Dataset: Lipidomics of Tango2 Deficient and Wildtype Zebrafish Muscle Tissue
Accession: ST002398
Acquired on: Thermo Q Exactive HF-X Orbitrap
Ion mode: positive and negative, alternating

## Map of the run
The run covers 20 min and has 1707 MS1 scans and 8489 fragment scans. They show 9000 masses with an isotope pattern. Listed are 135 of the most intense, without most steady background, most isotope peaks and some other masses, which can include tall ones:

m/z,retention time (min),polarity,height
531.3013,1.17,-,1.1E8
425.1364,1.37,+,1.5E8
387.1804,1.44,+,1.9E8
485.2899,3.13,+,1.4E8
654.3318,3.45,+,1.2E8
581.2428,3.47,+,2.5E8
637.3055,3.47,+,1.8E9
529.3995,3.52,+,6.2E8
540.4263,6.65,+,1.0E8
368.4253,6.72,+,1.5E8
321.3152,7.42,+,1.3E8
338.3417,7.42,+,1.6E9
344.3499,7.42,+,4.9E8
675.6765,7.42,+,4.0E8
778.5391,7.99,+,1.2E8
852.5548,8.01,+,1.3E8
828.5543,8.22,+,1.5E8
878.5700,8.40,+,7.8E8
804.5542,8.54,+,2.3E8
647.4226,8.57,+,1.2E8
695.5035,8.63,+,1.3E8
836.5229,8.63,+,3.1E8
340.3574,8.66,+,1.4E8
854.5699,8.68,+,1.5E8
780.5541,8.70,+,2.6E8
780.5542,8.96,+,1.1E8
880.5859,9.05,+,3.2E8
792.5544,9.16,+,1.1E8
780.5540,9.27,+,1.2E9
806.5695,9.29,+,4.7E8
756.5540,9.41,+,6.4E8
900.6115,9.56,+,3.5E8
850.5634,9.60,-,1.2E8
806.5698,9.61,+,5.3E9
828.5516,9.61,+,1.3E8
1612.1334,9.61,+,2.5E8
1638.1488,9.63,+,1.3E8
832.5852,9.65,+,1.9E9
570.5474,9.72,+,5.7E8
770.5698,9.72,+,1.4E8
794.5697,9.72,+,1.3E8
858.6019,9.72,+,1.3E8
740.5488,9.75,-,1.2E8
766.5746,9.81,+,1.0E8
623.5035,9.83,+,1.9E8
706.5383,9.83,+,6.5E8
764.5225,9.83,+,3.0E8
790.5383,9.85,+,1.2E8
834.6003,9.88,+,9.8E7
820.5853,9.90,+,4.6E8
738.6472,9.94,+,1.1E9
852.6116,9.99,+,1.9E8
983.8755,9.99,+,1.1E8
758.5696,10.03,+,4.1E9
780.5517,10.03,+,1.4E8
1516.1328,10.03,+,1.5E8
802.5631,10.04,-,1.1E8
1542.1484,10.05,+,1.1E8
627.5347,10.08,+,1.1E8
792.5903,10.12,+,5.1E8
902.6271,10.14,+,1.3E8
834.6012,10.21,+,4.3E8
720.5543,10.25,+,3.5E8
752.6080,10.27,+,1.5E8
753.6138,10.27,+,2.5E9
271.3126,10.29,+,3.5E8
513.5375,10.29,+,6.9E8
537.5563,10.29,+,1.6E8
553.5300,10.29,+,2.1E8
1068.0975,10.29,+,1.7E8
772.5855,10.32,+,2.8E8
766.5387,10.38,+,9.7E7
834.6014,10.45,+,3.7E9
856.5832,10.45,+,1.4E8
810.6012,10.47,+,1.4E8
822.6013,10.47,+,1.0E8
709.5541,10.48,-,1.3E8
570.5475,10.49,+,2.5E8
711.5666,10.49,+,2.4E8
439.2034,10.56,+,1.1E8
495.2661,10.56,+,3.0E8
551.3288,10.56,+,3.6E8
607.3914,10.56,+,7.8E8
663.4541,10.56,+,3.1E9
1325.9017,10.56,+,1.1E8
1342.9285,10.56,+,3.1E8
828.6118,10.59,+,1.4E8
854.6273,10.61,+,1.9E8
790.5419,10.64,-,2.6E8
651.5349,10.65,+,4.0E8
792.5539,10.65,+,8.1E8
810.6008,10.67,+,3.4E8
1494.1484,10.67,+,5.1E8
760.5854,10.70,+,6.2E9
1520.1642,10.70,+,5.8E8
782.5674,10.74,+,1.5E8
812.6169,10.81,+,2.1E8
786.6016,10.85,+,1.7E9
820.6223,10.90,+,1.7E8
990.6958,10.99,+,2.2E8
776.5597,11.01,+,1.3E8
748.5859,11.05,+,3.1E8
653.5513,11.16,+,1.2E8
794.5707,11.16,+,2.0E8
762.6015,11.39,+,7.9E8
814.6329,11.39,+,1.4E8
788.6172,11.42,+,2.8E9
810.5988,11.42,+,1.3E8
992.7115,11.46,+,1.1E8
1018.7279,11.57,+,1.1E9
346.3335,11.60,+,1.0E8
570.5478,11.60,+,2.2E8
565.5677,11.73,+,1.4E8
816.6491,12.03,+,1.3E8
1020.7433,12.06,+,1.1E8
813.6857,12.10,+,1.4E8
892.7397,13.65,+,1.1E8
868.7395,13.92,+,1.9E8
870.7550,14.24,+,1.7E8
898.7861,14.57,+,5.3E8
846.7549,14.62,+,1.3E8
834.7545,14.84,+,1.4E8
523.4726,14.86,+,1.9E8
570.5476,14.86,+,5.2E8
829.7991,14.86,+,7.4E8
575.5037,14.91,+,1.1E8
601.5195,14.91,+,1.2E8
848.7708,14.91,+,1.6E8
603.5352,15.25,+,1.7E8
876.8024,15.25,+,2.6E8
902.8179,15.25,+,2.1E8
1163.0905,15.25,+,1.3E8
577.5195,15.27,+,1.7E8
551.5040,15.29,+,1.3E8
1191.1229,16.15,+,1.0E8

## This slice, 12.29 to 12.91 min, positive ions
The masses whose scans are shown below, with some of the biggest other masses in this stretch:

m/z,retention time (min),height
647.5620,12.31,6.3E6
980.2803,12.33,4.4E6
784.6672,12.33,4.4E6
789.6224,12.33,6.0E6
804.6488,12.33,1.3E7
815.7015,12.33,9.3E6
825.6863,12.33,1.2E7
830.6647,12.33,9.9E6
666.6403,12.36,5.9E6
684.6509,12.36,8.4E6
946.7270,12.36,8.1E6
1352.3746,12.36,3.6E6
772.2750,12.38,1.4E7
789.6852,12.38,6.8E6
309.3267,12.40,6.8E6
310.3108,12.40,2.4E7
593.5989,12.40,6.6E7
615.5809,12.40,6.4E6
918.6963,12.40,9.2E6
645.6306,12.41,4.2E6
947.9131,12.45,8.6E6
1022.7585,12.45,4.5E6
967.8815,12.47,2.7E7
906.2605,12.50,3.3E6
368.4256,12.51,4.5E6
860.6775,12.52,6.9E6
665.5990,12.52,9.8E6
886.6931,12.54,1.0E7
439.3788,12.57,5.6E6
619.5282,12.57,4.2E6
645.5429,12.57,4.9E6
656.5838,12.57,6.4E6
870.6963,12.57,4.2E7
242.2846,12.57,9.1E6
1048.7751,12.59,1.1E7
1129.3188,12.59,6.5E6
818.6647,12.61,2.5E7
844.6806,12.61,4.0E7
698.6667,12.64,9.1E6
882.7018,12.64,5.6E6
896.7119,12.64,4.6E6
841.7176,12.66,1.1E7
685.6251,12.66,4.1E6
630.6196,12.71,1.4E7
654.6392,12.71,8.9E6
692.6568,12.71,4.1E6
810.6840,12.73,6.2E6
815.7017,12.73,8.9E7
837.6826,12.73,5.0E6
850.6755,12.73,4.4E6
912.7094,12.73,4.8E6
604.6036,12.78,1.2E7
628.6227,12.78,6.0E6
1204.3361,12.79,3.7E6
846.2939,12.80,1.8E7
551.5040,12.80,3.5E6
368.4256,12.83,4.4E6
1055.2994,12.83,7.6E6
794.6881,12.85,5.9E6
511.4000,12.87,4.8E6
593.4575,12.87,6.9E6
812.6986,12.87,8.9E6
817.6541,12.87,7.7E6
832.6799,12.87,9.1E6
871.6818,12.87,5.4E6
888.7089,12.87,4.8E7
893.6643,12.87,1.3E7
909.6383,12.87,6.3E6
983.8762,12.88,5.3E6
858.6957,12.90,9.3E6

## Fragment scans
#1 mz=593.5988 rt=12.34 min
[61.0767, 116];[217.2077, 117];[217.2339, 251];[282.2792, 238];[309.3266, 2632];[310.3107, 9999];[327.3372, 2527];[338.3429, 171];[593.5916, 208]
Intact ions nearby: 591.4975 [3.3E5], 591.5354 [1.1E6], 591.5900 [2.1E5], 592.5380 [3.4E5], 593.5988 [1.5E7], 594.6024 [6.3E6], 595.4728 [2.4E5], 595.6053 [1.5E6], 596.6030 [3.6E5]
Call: [M+H]+ of C38H76N2O2; probably CCCCCCCCCCCCCCCCCC(=O)NCCNC(=O)CCCCCCCCCCCCCCCCC or a near isomer. Confidence 0.75. Class: Fatty Acyls.
Peak formulas, by exact mass: m/z 327.3372 C20H43N2O+; m/z 310.3107 C20H40NO+; m/z 309.3266 C20H41N2+

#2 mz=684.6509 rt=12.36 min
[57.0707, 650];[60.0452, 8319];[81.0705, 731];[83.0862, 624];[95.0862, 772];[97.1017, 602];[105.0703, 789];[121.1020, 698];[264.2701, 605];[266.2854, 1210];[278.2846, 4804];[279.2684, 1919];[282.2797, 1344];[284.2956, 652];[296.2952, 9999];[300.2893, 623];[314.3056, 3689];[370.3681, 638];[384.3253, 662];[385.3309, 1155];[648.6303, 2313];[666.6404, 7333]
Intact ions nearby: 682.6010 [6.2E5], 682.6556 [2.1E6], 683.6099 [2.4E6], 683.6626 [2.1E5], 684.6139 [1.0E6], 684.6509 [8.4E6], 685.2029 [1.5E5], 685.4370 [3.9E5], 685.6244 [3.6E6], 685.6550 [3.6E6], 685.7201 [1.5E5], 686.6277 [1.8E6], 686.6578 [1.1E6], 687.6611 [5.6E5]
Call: Tentatively the lipid Cer 42:0;O4 (C42H85NO5, [M+H]+). Confidence 0.86.
Peak formulas, by exact mass: m/z 666.6404 C42H84NO4+; m/z 648.6303 C42H82NO3+; m/z 370.3681 C23H48NO2+; m/z 314.3056 C19H40NO2+; m/z 296.2952 C19H38NO+; m/z 284.2956 C18H38NO+; m/z 282.2797 C18H36NO+; m/z 279.2684 C19H35O+; m/z 278.2846 C19H36N+; m/z 266.2854 C18H36N+; m/z 264.2701 C18H34N+; m/z 121.1020 C9H13+; m/z 105.0703 C8H9+; m/z 97.1017 C7H13+; m/z 95.0862 C7H11+; m/z 83.0862 C6H11+; m/z 81.0705 C6H9+; m/z 60.0452 C2H6NO+; m/z 57.0707 C4H9+

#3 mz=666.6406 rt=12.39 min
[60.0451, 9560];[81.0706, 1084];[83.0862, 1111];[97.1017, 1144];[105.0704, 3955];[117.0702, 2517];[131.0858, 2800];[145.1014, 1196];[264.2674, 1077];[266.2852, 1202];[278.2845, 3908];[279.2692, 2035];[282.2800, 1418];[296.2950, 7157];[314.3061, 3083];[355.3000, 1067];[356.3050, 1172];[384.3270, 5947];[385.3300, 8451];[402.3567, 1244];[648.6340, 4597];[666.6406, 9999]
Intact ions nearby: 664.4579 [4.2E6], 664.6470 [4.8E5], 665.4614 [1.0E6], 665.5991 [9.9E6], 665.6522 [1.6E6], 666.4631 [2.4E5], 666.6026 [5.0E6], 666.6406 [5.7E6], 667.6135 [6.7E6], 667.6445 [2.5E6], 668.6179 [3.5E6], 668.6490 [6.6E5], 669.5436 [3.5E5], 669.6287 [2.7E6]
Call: Comes out with scan 2, and the two masses fit one molecule, C42H85NO5, as [M+H]+ there and [M+H-H2O]+ here. That would make the ion C42H84NO4+.
Peak formulas, by exact mass: m/z 666.6406 precursor; m/z 648.6340 C42H82NO3+; m/z 355.3000 C25H39O+; m/z 314.3061 C19H40NO2+; m/z 296.2950 C19H38NO+; m/z 282.2800 C18H36NO+; m/z 279.2692 C19H35O+; m/z 278.2845 C19H36N+; m/z 266.2852 C18H36N+; m/z 145.1014 C11H13+; m/z 131.0858 C10H11+; m/z 117.0702 C9H9+; m/z 105.0704 C8H9+; m/z 97.1017 C7H13+; m/z 83.0862 C6H11+; m/z 81.0706 C6H9+; m/z 60.0451 C2H6NO+

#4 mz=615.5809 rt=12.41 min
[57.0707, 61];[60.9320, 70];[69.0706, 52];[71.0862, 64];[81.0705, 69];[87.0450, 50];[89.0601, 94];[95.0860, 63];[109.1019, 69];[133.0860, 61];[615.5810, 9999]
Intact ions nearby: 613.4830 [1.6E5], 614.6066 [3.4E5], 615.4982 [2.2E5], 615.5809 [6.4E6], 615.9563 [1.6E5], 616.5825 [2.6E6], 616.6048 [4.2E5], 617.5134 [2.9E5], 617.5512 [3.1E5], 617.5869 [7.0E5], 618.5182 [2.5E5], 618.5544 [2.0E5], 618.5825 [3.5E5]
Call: Comes out with scan 1, and together they fit one molecule, C38H76N2O2, as [M+H]+ there and [M+Na]+ here. [M+Na]+ of C38H76N2O2; probably CCCCCCCCCCCCCCCCCC(=O)NCCNC(=O)CCCCCCCCCCCCCCCCC or a near isomer. Confidence 0.71. Class: Fatty Acyls. Another ion of the same compound would help confirm this.
Peak formulas, by exact mass: m/z 615.5810 precursor; m/z 109.1019 C8H13+; m/z 95.0860 C7H11+; m/z 87.0450 C4H7O2+; m/z 81.0705 C6H9+; m/z 71.0862 C5H11+; m/z 69.0706 C5H9+; m/z 57.0707 C4H9+

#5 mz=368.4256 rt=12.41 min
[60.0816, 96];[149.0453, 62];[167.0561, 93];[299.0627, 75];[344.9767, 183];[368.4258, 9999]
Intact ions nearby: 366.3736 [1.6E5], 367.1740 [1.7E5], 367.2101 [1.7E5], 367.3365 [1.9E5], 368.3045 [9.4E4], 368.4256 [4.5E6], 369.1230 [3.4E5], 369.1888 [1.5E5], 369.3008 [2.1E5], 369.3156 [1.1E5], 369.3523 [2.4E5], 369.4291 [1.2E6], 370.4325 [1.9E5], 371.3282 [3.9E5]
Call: Likely siloxane background ion. Confidence 0.95.

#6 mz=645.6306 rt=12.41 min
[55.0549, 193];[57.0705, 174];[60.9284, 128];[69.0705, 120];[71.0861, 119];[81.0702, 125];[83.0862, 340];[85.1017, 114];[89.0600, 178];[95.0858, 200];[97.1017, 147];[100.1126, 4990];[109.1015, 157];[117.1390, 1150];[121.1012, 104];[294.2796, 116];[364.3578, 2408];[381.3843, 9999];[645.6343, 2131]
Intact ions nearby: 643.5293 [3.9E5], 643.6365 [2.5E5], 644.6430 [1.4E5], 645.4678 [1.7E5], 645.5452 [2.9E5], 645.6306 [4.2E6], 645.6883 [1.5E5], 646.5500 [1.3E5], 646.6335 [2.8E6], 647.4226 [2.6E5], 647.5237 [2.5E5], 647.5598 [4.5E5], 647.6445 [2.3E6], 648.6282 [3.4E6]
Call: [M+H]+ of C42H80N2O2; a weak lead is N-[6-[[(Z)-octadec-9-enoyl]amino]hexyl]octadec-9-enamide, CCCCCCCCC=CCCCCCCCC(=O)NCCCCCCNC(=O)CCCCCCCC=CCCCCCCCC or something close to it. Confidence 0.53.
Peak formulas, by exact mass: m/z 645.6343 precursor; m/z 381.3843 C24H49N2O+; m/z 364.3578 C24H46NO+; m/z 117.1390 C6H17N2+; m/z 100.1126 C6H14N+
Structure candidates for C42H80N2O2 [M+H]+, most likely first: N-[6-[[(Z)-octadec-9-enoyl]amino]hexyl]octadec-9-enamide, CCCCCCCCC=CCCCCCCCC(=O)NCCCCCCNC(=O)CCCCCCCC=CCCCCCCCC (44%); none of these (56%)

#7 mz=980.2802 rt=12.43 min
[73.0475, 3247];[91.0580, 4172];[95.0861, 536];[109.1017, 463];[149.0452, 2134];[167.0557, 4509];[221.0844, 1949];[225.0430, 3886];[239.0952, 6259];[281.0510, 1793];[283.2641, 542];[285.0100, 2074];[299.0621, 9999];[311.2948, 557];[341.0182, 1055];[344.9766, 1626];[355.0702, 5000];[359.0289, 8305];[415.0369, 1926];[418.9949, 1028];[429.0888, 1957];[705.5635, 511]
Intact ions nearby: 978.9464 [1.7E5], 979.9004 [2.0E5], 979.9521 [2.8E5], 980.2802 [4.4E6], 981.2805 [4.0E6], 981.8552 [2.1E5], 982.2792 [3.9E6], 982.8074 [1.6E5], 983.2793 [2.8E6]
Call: Small ions: 149.0452 C5H9O5+, 95.0861 C7H11+. No confident formula. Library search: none.

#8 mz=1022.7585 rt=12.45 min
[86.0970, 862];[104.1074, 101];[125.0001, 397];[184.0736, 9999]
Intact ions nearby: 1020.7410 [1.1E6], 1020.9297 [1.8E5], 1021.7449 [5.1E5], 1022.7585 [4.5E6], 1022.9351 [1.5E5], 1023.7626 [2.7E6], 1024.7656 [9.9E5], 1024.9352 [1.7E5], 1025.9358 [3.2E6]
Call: Likely the lipid PC 54:10 (C62H104NO8P, [M+H]+). Confidence 0.72.
Peak formulas, by exact mass: m/z 184.0736 C5H15NO4P+; m/z 86.0970 C5H12N+

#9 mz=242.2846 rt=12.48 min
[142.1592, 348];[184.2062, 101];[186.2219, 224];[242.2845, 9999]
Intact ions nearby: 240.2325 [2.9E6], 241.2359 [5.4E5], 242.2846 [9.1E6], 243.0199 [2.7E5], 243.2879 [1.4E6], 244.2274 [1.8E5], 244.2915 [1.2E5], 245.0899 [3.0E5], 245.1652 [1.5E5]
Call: [M]+ of C16H36N; probably Tetrabutylammonium, CCCC[N+](CCCC)(CCCC)CCCC or a near isomer. Confidence 0.88. Class: Organonitrogen compounds.
Peak formulas, by exact mass: m/z 242.2845 precursor; m/z 186.2219 C12H28N+; m/z 184.2062 C12H26N+; m/z 142.1592 C9H20N+
Structure candidates for C16H36N [M]+, most likely first: Tetrabutylammonium, CCCC[N+](CCCC)(CCCC)CCCC (48%); none of these (52%)

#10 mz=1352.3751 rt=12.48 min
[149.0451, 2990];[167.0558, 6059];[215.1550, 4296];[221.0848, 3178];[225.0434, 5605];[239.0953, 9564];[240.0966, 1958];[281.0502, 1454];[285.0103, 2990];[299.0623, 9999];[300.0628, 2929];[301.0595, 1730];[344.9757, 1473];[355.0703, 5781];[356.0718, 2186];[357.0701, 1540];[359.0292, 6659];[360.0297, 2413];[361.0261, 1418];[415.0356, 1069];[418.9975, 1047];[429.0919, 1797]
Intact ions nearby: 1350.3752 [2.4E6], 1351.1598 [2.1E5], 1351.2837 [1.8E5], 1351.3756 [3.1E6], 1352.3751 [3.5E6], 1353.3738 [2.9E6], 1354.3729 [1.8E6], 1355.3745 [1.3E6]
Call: Small ions: 149.0451 C5H9O5+. No confident formula. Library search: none.

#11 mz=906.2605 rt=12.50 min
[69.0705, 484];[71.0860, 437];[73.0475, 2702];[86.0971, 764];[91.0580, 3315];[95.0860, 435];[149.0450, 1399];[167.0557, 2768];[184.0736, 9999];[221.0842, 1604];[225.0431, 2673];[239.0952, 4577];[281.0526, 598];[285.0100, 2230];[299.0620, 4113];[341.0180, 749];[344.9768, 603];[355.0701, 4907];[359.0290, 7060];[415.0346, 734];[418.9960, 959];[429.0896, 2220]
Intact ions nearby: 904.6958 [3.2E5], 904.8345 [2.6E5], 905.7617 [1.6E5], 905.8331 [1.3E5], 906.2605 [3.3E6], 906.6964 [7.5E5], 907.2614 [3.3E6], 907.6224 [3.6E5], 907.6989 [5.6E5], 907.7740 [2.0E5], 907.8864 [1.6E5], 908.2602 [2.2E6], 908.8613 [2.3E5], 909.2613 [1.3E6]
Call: Likely siloxane background ion. Confidence 0.95.

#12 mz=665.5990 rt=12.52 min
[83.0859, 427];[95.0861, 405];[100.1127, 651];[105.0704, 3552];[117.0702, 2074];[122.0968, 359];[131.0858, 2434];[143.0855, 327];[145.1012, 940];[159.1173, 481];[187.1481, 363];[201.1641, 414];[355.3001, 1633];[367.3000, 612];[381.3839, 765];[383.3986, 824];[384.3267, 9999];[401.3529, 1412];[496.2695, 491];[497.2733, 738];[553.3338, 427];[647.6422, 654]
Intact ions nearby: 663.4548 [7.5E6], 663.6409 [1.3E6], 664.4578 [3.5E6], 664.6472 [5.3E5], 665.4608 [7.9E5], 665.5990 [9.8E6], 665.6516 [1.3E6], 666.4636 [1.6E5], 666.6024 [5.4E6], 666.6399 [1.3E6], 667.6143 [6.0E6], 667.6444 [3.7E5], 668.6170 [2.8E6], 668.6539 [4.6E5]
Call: Ion formula probably C44H77N2O2+. Confidence 0.53.
Peak formulas, by exact mass: m/z 401.3529 C26H45N2O+; m/z 384.3267 C26H42NO+; m/z 367.3000 C26H39O+; m/z 355.3001 C25H39O+; m/z 201.1641 C15H21+; m/z 159.1173 C12H15+; m/z 145.1012 C11H13+; m/z 131.0858 C10H11+; m/z 117.0702 C9H9+; m/z 105.0704 C8H9+; m/z 100.1127 C6H14N+; m/z 95.0861 C7H11+; m/z 83.0859 C6H11+
Structure candidates for C44H76N2O2 [M+H]+, most likely first: CCCCCCCCC=CCCCCCCCC(=O)NCc1cccc(CNC(=O)CCCCCCCC=CCCCCCCCC)c1 (8%); CCCCCCCCC=CCCCCCCCC(=O)NCc1ccc(CNC(=O)CCCCCCCC=CCCCCCCCC)cc1 (5%); none of these (87%)

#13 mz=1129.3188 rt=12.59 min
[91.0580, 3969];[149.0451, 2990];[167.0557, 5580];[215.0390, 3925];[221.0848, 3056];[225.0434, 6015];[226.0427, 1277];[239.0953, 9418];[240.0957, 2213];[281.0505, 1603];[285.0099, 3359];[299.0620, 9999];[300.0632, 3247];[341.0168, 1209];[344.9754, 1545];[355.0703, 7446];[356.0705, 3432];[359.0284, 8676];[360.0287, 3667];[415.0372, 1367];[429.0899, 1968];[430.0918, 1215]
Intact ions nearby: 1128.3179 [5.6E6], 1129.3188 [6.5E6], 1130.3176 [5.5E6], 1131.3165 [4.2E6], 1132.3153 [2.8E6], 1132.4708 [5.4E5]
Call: Small ions: 149.0451 C5H9O5+. No confident formula. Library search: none.

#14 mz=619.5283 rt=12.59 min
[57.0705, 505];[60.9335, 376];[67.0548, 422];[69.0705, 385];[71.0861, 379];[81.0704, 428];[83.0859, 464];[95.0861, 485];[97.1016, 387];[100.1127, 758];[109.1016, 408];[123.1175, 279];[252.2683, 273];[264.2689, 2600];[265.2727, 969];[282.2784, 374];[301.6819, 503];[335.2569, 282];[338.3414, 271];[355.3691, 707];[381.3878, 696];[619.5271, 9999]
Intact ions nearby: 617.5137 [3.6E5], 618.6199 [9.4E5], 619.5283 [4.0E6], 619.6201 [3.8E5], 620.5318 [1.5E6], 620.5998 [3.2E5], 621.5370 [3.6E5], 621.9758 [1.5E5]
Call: Ion formula probably C37H72NaO5+. The call may need more than this one scan.

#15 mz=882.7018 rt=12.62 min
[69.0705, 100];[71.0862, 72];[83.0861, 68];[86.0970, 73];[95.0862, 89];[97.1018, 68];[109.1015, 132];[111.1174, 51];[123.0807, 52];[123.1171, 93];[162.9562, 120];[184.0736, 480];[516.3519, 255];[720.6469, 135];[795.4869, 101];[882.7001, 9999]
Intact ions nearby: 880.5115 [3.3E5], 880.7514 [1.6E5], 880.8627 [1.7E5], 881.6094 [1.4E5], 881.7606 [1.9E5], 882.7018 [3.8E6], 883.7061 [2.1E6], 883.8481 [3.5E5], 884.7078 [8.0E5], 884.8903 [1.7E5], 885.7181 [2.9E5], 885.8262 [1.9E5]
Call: Small ions: 123.1171 C9H15+, 123.0807 C8H11O+, 111.1174 C8H15+, 109.1015 C8H13+, 97.1018 C7H13+, 95.0862 C7H11+, 86.0970 C5H12N+, 83.0861 C6H11+, 71.0862 C5H11+, 69.0705 C5H9+. No confident formula. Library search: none.

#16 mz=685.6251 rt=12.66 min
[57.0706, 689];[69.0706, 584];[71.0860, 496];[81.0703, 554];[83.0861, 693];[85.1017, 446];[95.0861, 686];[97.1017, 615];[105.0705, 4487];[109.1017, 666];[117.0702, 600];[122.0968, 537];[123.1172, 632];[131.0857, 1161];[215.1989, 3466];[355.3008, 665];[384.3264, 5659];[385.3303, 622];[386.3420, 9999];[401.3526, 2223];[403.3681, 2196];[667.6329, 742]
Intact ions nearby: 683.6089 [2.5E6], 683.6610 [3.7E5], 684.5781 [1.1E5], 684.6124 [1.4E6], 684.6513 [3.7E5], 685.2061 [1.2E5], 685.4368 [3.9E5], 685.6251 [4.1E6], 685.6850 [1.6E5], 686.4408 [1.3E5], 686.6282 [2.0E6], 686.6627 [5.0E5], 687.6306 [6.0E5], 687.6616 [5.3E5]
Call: Ion formula probably C44H81N2O3+. Confidence 0.67.
Peak formulas, by exact mass: m/z 386.3420 C26H44NO+; m/z 384.3264 C26H42NO+; m/z 355.3008 C25H39O+; m/z 131.0857 C10H11+; m/z 123.1172 C9H15+; m/z 122.0968 C8H12N+; m/z 117.0702 C9H9+; m/z 109.1017 C8H13+; m/z 105.0705 C8H9+; m/z 97.1017 C7H13+; m/z 95.0861 C7H11+; m/z 85.1017 C6H13+; m/z 83.0861 C6H11+; m/z 81.0703 C6H9+; m/z 71.0860 C5H11+; m/z 69.0706 C5H9+; m/z 57.0706 C4H9+

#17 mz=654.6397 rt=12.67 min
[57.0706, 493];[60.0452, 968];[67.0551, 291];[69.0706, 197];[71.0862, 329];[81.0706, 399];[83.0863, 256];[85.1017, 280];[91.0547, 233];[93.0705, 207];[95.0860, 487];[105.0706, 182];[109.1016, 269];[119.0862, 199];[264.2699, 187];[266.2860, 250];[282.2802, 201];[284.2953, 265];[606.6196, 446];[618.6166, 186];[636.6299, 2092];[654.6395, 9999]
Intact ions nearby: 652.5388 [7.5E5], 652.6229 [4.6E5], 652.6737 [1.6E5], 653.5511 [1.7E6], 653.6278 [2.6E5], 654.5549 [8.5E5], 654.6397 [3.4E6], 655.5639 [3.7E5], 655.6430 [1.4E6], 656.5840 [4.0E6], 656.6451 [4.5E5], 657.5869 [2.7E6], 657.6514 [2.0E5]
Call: C41H84NO4+; most likely C41H83NO4 as [M+H]+. No structure assigned. A better scan would help confirm this. Confidence 0.87.
Peak formulas, by exact mass: m/z 654.6395 precursor; m/z 636.6299 C41H82NO3+; m/z 606.6196 C40H80NO2+; m/z 284.2953 C18H38NO+; m/z 282.2802 C18H36NO+; m/z 266.2860 C18H36N+; m/z 264.2699 C18H34N+; m/z 119.0862 C9H11+; m/z 109.1016 C8H13+; m/z 105.0706 C8H9+; m/z 95.0860 C7H11+; m/z 93.0705 C7H9+; m/z 91.0547 C7H7+; m/z 85.1017 C6H13+; m/z 83.0863 C6H11+; m/z 81.0706 C6H9+; m/z 71.0862 C5H11+; m/z 69.0706 C5H9+; m/z 67.0551 C5H7+; m/z 60.0452 C2H6NO+; m/z 57.0706 C4H9+

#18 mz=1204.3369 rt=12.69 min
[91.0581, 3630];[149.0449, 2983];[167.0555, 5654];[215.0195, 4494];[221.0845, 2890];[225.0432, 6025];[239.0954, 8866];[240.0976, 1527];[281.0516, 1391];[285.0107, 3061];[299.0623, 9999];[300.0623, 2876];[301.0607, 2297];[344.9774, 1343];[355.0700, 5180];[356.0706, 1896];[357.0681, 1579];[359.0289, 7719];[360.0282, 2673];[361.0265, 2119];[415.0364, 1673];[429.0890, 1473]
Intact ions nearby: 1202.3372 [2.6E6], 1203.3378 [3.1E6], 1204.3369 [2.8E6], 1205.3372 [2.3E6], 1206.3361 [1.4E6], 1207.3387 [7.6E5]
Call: No confident formula. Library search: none.

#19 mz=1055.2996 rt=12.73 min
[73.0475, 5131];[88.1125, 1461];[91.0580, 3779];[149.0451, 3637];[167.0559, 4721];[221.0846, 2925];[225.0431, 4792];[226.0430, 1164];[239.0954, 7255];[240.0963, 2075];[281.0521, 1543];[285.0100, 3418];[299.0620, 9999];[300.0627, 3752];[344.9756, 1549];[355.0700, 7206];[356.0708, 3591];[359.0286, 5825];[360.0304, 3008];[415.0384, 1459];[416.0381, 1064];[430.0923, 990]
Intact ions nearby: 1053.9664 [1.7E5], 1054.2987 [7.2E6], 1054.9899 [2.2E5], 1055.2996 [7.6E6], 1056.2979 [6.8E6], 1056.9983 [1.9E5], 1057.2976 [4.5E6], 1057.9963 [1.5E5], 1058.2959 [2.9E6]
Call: Small ions: 149.0451 C5H9O5+, 88.1125 C5H14N+. No confident formula. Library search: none.

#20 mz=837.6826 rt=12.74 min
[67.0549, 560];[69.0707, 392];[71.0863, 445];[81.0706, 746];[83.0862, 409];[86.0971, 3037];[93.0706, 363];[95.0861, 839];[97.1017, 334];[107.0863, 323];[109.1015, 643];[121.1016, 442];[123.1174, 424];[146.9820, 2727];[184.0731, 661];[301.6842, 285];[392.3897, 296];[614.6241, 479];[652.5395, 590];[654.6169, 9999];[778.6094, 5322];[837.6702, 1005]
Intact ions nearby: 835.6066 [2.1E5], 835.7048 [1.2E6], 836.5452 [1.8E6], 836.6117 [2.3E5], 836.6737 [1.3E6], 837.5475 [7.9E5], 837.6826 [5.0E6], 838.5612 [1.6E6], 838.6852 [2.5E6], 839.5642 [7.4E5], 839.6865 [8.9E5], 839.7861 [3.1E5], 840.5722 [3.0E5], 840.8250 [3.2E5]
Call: C47H95N2NaO6P+; most likely C47H95N2O6P as [M+Na]+. No structure assigned. Confidence 0.85. Class: Sphingolipids.
Peak formulas, by exact mass: m/z 778.6094 C44H86NNaO6P+; m/z 654.6169 C42H81NNaO2+; m/z 146.9820 C2H5NaO4P+; m/z 123.1174 C9H15+; m/z 121.1016 C9H13+; m/z 109.1015 C8H13+; m/z 95.0861 C7H11+; m/z 86.0971 C5H12N+; m/z 83.0862 C6H11+; m/z 81.0706 C6H9+; m/z 71.0863 C5H11+; m/z 67.0549 C5H7+

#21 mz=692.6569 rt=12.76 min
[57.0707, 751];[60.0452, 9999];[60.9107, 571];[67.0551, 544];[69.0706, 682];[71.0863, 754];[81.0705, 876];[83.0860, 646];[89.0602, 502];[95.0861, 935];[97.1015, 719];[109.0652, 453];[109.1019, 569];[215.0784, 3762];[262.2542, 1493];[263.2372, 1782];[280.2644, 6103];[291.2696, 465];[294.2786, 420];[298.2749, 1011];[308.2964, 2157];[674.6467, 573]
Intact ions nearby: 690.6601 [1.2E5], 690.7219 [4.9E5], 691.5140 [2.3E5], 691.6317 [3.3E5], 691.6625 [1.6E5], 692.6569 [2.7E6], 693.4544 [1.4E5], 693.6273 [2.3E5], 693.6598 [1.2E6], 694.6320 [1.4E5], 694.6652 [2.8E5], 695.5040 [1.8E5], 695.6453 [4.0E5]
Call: Likely the lipid Cer 44:1;O4 (C44H87NO5, [M+H-H2O]+). Confidence 0.82.
Peak formulas, by exact mass: m/z 674.6467 C44H84NO3+; m/z 308.2964 C20H38NO+; m/z 298.2749 C18H36NO2+; m/z 291.2696 C20H35O+; m/z 280.2644 C18H34NO+; m/z 263.2372 C18H31O+; m/z 262.2542 C18H32N+; m/z 109.1019 C8H13+; m/z 109.0652 C7H9O+; m/z 97.1015 C7H13+; m/z 95.0861 C7H11+; m/z 83.0860 C6H11+; m/z 81.0705 C6H9+; m/z 71.0863 C5H11+; m/z 69.0706 C5H9+; m/z 67.0551 C5H7+; m/z 60.0452 C2H6NO+; m/z 57.0707 C4H9+

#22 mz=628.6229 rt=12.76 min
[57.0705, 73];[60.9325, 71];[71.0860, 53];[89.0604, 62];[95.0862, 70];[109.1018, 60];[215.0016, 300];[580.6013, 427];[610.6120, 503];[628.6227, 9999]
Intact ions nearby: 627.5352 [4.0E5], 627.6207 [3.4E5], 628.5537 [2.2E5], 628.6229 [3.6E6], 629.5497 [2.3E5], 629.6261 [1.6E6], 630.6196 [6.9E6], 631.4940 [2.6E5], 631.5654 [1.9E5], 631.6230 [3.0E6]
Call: Likely inorganic or metal-containing ion. A better scan would help confirm this. Confidence 0.78.

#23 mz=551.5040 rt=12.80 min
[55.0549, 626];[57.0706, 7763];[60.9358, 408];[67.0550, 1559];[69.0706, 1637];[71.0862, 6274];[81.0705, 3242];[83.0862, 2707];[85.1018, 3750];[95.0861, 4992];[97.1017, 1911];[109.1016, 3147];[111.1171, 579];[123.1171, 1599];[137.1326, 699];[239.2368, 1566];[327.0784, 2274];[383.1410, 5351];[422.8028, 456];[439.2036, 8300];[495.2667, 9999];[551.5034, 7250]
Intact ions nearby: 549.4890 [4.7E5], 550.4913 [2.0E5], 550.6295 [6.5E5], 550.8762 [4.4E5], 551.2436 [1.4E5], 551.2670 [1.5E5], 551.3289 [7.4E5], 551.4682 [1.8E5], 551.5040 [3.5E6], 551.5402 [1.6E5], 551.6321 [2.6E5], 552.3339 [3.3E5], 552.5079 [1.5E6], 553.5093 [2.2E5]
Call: Composition C35H67O4+; not identified further. Confidence 0.98.
Peak formulas, by exact mass: m/z 551.5034 precursor; m/z 137.1326 C10H17+; m/z 123.1171 C9H15+; m/z 111.1171 C8H15+; m/z 109.1016 C8H13+; m/z 97.1017 C7H13+; m/z 95.0861 C7H11+; m/z 85.1018 C6H13+; m/z 83.0862 C6H11+; m/z 81.0705 C6H9+; m/z 71.0862 C5H11+; m/z 69.0706 C5H9+; m/z 67.0550 C5H7+; m/z 57.0706 C4H9+; m/z 55.0549 C4H7+

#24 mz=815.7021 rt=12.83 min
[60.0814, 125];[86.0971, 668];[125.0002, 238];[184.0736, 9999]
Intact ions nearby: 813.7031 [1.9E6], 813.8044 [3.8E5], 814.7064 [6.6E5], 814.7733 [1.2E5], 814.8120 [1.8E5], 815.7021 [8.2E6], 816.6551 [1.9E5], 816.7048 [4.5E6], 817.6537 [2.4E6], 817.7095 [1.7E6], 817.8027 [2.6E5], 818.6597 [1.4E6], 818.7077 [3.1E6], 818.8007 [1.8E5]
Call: Appears at about the same time as scan 20, and the two masses fit one molecule, C47H95N2O6P, as [M+Na]+ there and [M+H]+ here. Lipid SM 42:1;O2 (C47H95N2O6P, [M+H]+); chains and positions are not fixed. Confidence 0.93.
Peak formulas, by exact mass: m/z 184.0736 C5H15NO4P+; m/z 86.0971 C5H12N+

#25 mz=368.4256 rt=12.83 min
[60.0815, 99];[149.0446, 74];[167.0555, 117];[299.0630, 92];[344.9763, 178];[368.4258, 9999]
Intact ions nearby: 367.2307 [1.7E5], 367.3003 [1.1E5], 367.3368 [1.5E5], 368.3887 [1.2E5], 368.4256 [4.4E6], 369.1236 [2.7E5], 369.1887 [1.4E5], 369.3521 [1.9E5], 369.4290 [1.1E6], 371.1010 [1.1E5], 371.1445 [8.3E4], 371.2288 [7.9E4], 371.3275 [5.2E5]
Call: Likely siloxane background ion. Confidence 0.95.

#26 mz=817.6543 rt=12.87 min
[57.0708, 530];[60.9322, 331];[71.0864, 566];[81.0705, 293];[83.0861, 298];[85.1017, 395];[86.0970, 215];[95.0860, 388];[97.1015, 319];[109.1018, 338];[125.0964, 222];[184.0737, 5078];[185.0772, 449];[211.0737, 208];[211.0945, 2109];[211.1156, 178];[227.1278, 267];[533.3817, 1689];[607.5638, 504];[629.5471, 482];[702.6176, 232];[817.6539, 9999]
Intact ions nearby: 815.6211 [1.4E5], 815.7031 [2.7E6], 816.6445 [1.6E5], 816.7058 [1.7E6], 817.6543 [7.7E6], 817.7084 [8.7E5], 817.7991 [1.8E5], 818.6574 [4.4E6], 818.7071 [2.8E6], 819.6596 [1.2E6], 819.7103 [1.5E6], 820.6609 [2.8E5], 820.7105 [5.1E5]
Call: Small ions: 109.1018 C8H13+, 97.1015 C7H13+, 95.0860 C7H11+, 85.1017 C6H13+, 83.0861 C6H11+, 81.0705 C6H9+, 71.0864 C5H11+, 57.0708 C4H9+. No confident formula. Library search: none.

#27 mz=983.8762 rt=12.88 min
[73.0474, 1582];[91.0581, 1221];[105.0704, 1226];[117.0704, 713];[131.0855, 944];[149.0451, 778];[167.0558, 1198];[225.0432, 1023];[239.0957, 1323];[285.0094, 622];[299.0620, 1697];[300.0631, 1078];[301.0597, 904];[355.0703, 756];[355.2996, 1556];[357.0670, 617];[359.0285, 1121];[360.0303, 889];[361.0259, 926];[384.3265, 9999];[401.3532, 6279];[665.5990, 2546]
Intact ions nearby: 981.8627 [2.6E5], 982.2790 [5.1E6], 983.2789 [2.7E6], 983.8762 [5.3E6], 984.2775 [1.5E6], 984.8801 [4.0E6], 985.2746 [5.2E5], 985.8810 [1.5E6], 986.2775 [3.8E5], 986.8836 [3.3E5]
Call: Small ions: 149.0451 C5H9O5+, 131.0855 C10H11+, 117.0704 C9H9+, 105.0704 C8H9+. No confident formula. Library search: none.

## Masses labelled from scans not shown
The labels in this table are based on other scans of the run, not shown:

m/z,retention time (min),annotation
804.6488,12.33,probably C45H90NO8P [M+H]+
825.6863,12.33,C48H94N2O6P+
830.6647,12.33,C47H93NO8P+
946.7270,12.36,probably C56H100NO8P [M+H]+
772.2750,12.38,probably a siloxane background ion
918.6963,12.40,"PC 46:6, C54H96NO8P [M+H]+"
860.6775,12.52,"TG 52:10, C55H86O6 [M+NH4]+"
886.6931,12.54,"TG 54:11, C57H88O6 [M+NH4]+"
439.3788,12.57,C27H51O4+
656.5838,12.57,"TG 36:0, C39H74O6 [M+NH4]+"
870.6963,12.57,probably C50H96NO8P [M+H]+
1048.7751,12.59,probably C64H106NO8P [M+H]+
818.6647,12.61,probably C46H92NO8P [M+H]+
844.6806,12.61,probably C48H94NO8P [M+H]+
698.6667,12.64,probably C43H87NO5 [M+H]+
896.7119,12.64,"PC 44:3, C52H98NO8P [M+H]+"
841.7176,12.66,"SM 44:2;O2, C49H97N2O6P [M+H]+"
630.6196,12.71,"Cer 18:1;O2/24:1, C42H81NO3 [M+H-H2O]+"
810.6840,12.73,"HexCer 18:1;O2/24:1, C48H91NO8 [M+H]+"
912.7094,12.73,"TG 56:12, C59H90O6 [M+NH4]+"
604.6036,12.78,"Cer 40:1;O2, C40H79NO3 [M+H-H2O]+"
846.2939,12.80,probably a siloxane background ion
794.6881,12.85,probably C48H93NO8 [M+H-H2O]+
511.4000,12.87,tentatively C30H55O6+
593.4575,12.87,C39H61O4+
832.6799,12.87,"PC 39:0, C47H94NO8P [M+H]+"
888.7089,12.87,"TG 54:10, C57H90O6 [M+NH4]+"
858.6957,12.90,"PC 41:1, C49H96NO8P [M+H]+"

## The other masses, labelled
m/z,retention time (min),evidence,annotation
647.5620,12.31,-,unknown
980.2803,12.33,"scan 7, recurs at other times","unknown (perhaps background, or a peak's tail)"
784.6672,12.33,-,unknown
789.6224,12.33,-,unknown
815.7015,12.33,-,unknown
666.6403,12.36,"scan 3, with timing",probably [M+H-H2O]+ of the molecule that gives 684.6509 (tentatively Cer 42:0;O4)
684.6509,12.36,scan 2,"tentatively Cer 42:0;O4, C42H85NO5 [M+H]+"
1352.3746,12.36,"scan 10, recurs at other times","unknown (perhaps background, or a peak's tail)"
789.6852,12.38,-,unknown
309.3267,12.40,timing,"probably an in-source fragment of the molecule that gives 593.5989 (C38H76N2O2), usually a lab contaminant"
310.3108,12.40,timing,"probably an in-source fragment of the molecule that gives 593.5989 (C38H76N2O2), usually a lab contaminant"
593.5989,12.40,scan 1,"likely CCCCCCCCCCCCCCCCCC(=O)NCCNC(=O)CCCCCCCCCCCCCCCCC or an isomer, C38H76N2O2 [M+H]+, usually a lab contaminant"
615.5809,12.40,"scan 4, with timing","probably [M+Na]+ of the molecule that gives 593.5989 (C38H76N2O2), usually a lab contaminant"
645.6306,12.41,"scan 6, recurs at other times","tentatively N-[6-[[(Z)-octadec-9-enoyl]amino]hexyl]octadec-9-enamide or an isomer, C42H80N2O2 [M+H]+, usually a lab contaminant (perhaps background, or a peak's tail)"
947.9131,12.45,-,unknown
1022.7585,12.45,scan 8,"likely PC 54:10, C62H104NO8P [M+H]+"
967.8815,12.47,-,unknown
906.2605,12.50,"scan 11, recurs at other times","probably a siloxane background ion (perhaps background, or a peak's tail)"
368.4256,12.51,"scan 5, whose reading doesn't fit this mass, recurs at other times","unknown (perhaps background, or a peak's tail)"
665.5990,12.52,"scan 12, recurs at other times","tentatively C44H77N2O2+ (perhaps background, or a peak's tail)"
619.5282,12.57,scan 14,tentatively C37H72NaO5+
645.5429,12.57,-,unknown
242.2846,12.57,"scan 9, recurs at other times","likely Tetrabutylammonium or an isomer, C16H36N [M]+, usually a lab contaminant (perhaps background, or a peak's tail)"
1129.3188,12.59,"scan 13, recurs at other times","unknown (perhaps background, or a peak's tail)"
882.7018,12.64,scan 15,unknown
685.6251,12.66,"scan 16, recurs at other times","tentatively C44H81N2O3+ (perhaps background, or a peak's tail)"
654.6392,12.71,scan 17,probably C41H83NO4 [M+H]+
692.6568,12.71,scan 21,"likely Cer 44:1;O4, C44H87NO5 [M+H-H2O]+"
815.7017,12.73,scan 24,"SM 42:1;O2, C47H95N2O6P [M+H]+"
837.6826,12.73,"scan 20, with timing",probably [M+Na]+ of the molecule that gives 815.7017 (SM 42:1;O2)
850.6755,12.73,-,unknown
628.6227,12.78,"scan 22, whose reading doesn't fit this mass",unknown
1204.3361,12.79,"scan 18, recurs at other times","unknown (perhaps background, or a peak's tail)"
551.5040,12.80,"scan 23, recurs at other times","C35H67O4+ (perhaps background, or a peak's tail)"
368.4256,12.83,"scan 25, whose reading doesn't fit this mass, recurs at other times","unknown (perhaps background, or a peak's tail)"
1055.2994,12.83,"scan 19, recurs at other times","unknown (perhaps background, or a peak's tail)"
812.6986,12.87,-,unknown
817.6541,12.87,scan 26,unknown
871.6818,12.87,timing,probably [M+H]+ of the molecule that gives 888.7089 (TG 54:10)
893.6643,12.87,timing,probably [M+Na]+ of the molecule that gives 888.7089 (TG 54:10)
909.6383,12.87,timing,probably [M+K]+ of the molecule that gives 888.7089 (TG 54:10)
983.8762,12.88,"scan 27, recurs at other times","unknown (perhaps background, or a peak's tail)"

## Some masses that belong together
- At 12.36 min, 2 masses probably come from one molecule, tentatively Cer 42:0;O4 (C42H85NO5): 684.6509 [M+H]+ and 666.6403 [M+H-H2O]+.
- At 12.40 min, 4 masses probably come from one molecule, likely CCCCCCCCCCCCCCCCCC(=O)NCCNC(=O)CCCCCCCCCCCCCCCCC or an isomer (C38H76N2O2), usually a lab contaminant: 593.5989 [M+H]+, 615.5809 [M+Na]+, 309.3267 fragment and 310.3108 fragment.
- At 12.73 min, 2 masses probably come from one molecule, SM 42:1;O2 (C47H95N2O6P): 815.7017 [M+H]+ and 837.6826 [M+Na]+.
- At 12.87 min, 4 masses probably come from one molecule, TG 54:10 (C57H90O6): 888.7089 [M+NH4]+, 871.6818 [M+H]+, 893.6643 [M+Na]+ and 909.6383 [M+K]+.